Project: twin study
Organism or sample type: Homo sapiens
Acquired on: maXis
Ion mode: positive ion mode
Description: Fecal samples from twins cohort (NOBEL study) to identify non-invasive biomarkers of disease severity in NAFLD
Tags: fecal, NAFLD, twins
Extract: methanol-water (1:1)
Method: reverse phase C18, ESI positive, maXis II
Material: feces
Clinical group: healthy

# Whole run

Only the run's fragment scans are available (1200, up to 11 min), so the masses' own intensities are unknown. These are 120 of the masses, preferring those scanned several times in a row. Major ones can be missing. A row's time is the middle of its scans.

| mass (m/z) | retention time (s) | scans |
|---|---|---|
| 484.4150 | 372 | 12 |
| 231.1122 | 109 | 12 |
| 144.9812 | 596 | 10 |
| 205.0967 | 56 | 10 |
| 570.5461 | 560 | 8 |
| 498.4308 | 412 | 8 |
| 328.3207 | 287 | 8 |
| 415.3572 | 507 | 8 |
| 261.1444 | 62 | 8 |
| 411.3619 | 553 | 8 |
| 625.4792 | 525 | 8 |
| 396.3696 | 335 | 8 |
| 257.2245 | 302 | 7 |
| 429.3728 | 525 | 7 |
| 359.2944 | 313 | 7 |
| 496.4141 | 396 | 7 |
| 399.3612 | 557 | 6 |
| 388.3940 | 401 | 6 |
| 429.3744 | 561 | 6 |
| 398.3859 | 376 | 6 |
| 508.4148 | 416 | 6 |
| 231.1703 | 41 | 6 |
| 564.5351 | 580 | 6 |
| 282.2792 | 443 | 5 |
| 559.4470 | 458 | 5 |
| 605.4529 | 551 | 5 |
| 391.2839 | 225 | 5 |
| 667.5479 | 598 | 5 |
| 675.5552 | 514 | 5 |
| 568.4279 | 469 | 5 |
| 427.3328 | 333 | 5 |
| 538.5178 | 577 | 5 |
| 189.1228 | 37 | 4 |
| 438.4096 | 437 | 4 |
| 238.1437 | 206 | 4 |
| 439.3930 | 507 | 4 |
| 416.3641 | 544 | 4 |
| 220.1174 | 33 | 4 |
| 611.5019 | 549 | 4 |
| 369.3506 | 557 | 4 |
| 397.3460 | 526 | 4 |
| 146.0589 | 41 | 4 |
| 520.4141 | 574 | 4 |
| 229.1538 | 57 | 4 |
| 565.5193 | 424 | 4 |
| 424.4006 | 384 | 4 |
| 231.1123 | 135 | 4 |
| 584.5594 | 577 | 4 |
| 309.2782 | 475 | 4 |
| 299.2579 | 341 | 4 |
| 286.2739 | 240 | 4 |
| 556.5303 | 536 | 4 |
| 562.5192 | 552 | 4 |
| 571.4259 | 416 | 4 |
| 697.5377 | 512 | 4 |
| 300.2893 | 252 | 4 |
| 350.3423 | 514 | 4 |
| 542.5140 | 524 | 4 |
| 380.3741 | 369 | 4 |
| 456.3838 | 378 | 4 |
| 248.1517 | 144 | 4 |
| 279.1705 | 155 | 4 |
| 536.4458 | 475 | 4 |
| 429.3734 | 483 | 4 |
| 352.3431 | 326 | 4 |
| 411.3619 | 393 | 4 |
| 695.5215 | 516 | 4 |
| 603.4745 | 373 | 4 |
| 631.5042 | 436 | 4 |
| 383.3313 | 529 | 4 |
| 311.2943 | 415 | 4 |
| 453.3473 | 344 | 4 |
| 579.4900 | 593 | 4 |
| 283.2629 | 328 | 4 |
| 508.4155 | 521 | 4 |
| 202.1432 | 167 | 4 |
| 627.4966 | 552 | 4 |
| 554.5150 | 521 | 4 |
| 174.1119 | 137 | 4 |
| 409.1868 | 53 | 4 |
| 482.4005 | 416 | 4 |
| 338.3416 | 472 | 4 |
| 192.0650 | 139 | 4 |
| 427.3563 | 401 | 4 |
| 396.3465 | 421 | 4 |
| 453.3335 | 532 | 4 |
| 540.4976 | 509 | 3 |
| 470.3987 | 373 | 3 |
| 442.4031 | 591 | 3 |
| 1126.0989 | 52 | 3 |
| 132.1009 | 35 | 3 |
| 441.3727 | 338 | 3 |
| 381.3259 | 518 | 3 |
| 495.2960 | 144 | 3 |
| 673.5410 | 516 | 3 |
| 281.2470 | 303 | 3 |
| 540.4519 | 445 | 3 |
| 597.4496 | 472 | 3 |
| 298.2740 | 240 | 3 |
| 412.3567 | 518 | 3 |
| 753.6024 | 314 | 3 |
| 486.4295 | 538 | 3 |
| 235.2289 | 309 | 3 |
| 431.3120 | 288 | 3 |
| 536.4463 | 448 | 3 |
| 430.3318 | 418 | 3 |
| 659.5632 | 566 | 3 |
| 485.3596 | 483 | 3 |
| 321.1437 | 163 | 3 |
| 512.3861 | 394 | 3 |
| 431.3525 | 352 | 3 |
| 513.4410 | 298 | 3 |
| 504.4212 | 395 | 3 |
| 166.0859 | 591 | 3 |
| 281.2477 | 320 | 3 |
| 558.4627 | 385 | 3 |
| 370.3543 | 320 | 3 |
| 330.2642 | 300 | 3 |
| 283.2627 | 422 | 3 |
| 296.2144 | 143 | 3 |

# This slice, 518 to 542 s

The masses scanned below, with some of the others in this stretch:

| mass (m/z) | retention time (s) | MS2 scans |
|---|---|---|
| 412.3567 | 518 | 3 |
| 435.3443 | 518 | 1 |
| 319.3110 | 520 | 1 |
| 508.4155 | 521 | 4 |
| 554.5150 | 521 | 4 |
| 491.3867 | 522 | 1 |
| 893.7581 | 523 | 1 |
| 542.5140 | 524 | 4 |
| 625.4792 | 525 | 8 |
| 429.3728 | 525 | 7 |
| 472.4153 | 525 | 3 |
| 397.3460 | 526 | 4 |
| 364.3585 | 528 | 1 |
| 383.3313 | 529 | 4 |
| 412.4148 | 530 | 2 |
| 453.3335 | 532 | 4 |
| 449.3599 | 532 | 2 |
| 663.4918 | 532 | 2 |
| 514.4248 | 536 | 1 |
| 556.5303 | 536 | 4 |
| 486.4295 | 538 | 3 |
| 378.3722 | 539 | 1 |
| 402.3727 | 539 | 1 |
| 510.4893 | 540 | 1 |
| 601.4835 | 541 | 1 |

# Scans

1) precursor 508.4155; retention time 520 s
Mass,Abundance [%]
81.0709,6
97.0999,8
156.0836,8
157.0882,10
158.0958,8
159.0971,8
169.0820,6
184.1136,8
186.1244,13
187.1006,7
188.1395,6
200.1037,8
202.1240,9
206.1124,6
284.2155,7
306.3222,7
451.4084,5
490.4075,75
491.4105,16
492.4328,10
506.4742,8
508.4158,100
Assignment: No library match. No confident formula. By mass alone: 158.0958 C11H12N+, 97.0999 C7H13+.

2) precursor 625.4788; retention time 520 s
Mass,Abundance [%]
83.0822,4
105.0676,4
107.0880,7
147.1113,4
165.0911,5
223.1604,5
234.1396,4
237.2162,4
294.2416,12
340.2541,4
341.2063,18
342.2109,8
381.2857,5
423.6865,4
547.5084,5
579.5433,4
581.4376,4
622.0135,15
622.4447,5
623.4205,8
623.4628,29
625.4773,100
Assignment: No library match. No confident formula. By mass alone: 147.1113 C6H15N2O2+.

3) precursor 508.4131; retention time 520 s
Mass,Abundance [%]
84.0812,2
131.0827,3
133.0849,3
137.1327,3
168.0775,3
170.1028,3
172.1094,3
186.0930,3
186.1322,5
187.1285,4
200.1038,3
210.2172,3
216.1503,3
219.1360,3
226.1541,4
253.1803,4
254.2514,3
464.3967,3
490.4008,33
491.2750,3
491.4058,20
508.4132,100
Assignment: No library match. No confident formula. Precursor loses H2O to 490.4008.

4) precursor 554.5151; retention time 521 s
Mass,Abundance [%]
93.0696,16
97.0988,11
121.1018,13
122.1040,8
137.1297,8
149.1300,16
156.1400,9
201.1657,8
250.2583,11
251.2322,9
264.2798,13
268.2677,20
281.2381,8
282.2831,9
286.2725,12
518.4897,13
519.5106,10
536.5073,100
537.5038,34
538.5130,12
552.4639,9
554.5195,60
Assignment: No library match. No confident formula. Precursor loses 2 H2O to 518.4897. By mass alone: 93.0696 C7H9+.

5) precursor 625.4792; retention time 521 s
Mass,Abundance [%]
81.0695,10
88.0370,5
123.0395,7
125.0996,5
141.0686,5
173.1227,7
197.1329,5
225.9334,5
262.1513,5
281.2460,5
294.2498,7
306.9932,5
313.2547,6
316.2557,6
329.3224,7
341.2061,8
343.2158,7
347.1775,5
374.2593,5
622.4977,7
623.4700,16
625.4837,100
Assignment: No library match. No confident formula. By mass alone: 141.0686 C11H9+, 81.0695 C6H9+.

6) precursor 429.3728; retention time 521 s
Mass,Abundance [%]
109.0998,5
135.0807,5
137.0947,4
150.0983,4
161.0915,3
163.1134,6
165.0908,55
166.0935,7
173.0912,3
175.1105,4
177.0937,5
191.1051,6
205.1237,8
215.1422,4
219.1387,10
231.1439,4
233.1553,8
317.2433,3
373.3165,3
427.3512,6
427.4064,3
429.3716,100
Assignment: Ion formula C29H49O2+; adduct and structure open. (p = 0.99).
Peak assignments:
- 429.3716: precursor
- 215.1422: C15H19O+
- 191.1051: C12H15O2+
- 175.1105: C12H15O+
- 165.0908: C10H13O2+
- 137.0947: C9H13O+
- 109.0998: C8H13+

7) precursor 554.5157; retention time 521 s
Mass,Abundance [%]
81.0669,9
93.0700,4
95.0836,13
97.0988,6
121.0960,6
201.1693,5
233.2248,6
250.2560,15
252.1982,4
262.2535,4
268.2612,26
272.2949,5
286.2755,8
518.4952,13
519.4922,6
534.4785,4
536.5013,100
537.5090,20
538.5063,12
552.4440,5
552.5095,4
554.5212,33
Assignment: Tentative composition C34H68NO4+. This scan alone may not settle the call. (p = 0.79).
Peak assignments:
- 536.5013: C34H66NO3+
- 268.2612: C17H34NO+
- 233.2248: C17H29+
- 93.0700: C7H9+

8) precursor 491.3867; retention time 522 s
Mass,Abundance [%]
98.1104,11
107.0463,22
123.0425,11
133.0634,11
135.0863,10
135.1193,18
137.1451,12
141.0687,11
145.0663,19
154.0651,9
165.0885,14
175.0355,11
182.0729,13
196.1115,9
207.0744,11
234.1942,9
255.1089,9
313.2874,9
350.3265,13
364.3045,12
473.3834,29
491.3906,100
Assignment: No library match. No confident formula. By mass alone: 141.0687 C11H9+.

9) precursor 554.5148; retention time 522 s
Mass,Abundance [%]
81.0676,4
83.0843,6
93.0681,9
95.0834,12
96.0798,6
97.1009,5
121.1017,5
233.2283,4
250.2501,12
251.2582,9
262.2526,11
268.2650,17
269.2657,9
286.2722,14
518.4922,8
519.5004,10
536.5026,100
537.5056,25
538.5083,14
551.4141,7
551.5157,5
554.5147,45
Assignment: A weak lead: Cer 34:1;O3, C34H67NO4, [M+H]+. (p = 0.59).
Peak assignments:
- 554.5147: precursor
- 536.5026: C34H66NO3+
- 518.4922: C34H64NO2+
- 286.2722: C17H36NO2+
- 262.2526: C18H32N+
- 250.2501: C17H32N+
- 97.1009: C7H13+
- 96.0798: C6H10N+
- 83.0843: C6H11+

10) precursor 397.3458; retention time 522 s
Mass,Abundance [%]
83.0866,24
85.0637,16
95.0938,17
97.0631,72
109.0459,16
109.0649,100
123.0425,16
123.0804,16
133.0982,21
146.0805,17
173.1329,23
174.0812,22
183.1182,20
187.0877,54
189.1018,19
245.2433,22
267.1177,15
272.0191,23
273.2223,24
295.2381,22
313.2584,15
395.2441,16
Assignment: Tentative composition C28H45O+.

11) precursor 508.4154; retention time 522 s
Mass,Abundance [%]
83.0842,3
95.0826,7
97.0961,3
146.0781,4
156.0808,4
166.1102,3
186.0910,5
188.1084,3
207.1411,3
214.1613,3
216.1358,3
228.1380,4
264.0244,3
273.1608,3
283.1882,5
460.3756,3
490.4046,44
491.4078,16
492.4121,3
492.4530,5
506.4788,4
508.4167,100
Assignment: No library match. No confident formula. Precursor loses H2O to 490.4046. By mass alone: 83.0842 C6H11+.

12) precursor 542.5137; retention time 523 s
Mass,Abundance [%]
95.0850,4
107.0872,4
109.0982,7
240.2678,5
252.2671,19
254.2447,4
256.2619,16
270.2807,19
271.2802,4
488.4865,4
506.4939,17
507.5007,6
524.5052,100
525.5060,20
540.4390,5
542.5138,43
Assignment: Ion formula C33H68NO4+; adduct and structure open. This scan alone may not settle the call.

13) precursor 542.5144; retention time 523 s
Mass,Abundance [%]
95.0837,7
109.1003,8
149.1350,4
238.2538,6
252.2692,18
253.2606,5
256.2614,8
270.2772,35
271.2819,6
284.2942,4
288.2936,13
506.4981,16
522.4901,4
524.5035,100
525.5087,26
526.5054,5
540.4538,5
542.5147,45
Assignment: Ion formula C33H68NO4+; adduct and structure open. This scan alone may not settle the call.

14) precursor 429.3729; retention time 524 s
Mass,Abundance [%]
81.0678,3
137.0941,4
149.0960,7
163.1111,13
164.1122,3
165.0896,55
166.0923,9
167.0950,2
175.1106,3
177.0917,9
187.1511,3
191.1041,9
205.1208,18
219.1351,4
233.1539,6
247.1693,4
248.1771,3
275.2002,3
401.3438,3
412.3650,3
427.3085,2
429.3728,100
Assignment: Ion formula C29H49O2+; adduct and structure open. This scan alone may not settle the call. (p = 0.97).
Peak assignments:
- 429.3728: precursor
- 275.2002: C18H27O2+
- 205.1208: C13H17O2+
- 175.1106: C12H15O+
- 165.0896: C10H13O2+
- 163.1111: C11H15O+
- 149.0960: C10H13O+

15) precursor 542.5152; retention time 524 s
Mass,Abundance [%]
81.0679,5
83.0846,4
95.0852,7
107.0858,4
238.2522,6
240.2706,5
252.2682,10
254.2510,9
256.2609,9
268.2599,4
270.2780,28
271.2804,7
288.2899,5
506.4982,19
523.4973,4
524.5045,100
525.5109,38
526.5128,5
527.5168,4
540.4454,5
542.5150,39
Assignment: Ion formula C33H68NO4+; adduct and structure open. This scan alone may not settle the call.

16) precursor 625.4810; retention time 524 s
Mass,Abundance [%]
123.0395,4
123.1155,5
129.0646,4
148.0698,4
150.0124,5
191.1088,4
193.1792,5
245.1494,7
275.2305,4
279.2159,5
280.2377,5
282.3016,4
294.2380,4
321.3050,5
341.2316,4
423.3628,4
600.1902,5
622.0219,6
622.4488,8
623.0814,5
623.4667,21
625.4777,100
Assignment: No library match. No confident formula. By mass alone: 129.0646 C5H9N2O2+, 123.1155 C9H15+.

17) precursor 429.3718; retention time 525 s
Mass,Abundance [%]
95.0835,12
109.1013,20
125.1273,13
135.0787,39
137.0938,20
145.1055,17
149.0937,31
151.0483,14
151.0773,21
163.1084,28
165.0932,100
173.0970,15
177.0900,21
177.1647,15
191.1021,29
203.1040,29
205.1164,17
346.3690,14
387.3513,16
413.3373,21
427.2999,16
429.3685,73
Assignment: Ion formula C29H49O2+; adduct and structure open. Much of the strong signal is not assigned to this ion.

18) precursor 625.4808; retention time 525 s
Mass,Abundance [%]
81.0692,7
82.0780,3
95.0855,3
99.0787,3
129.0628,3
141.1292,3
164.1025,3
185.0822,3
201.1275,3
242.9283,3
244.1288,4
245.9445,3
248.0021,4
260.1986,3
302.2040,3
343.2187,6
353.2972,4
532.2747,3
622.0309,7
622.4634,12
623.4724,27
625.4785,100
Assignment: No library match. No confident formula. By mass alone: 95.0855 C7H11+, 81.0692 C6H9+.

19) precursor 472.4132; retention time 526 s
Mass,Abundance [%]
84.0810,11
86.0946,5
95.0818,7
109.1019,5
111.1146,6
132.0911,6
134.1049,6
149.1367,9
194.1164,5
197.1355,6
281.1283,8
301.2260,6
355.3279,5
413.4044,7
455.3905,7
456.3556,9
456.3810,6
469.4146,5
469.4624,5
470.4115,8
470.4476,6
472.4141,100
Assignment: Tentative composition C31H54NO2+. This scan alone may not settle the call.

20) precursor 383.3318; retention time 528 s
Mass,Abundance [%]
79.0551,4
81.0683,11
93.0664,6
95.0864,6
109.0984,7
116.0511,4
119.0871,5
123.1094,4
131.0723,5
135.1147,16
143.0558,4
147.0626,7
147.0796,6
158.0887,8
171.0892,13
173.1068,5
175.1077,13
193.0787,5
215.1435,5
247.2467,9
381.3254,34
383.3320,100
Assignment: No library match. No confident formula.

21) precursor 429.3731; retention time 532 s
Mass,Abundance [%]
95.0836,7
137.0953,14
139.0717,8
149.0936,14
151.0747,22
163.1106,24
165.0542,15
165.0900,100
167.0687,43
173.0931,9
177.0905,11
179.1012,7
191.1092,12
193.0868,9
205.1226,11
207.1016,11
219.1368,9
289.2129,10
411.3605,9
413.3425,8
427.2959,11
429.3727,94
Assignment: Ion formula C29H49O2+; adduct and structure open. (p = 0.95).
Peak assignments:
- 429.3727: precursor
- 411.3605: C29H47O+
- 289.2129: C19H29O2+
- 219.1368: C14H19O2+
- 177.0905: C11H13O2+
- 165.0900: C10H13O2+
- 163.1106: C11H15O+
- 151.0747: C9H11O2+
- 137.0953: C9H13O+

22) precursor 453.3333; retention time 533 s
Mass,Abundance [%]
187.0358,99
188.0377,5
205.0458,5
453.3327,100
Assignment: Tentative composition C28H46NaO3+. (p = 0.58).
Peak assignments:
- 453.3327: precursor
- 187.0358: C9H8NaO3+
Candidates for C28H46O3 [M+Na]+, with the chance of each:
- Cc1c(O)cc2c(c1C=O)OC(C)(CCCC(C)CCCC(C)CCCC(C)C)CC2 11%
- Cc1cc(O)c(C=O)c2c1OC(C)(CCCC(C)CCCC(C)CCCC(C)C)CC2 10%
- CC(=O)c1c(O)ccc2c1OC(C)(CCCC(C)CCCC(C)CCCC(C)C)CC2 6%
- CC(=O)c1cc2c(cc1O)OC(C)(CCCC(C)CCCC(C)CCCC(C)C)CC2 4%
- something else 69%

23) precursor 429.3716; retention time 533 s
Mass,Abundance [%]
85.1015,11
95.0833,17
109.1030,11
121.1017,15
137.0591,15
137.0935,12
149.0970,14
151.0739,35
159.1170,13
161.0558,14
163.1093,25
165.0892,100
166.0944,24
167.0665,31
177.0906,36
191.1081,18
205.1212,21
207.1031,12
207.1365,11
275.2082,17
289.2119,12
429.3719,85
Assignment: Ion formula C29H49O2+; adduct and structure open.

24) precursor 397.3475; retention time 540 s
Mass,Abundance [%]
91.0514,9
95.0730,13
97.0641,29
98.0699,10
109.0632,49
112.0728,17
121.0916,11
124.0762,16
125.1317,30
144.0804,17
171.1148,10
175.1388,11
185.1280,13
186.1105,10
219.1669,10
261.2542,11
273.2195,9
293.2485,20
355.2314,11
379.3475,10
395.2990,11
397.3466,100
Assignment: Tentative composition C28H45O+. This scan alone may not settle the call.

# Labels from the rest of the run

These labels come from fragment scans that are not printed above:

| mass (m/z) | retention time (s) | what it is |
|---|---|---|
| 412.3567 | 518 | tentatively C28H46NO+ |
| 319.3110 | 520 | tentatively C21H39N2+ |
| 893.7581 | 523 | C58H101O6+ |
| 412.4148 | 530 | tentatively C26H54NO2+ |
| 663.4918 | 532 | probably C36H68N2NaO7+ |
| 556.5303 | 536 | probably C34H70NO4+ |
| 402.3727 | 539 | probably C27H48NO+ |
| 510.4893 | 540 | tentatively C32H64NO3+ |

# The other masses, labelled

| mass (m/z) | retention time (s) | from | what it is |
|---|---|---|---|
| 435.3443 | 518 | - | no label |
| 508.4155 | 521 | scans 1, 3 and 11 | no label |
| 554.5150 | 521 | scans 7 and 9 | tentatively Cer 34:1;O3, C34H67NO4 [M+H]+ |
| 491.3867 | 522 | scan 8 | no label |
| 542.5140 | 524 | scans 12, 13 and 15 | probably C33H68NO4+ |
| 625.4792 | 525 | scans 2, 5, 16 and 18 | no label |
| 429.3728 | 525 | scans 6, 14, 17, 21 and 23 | C29H49O2+ |
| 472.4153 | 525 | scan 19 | tentatively C31H54NO2+ |
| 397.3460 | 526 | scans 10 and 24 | tentatively C28H45O+ |
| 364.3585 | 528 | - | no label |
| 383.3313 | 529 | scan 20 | no label |
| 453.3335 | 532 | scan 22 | tentatively C28H46NaO3+ |
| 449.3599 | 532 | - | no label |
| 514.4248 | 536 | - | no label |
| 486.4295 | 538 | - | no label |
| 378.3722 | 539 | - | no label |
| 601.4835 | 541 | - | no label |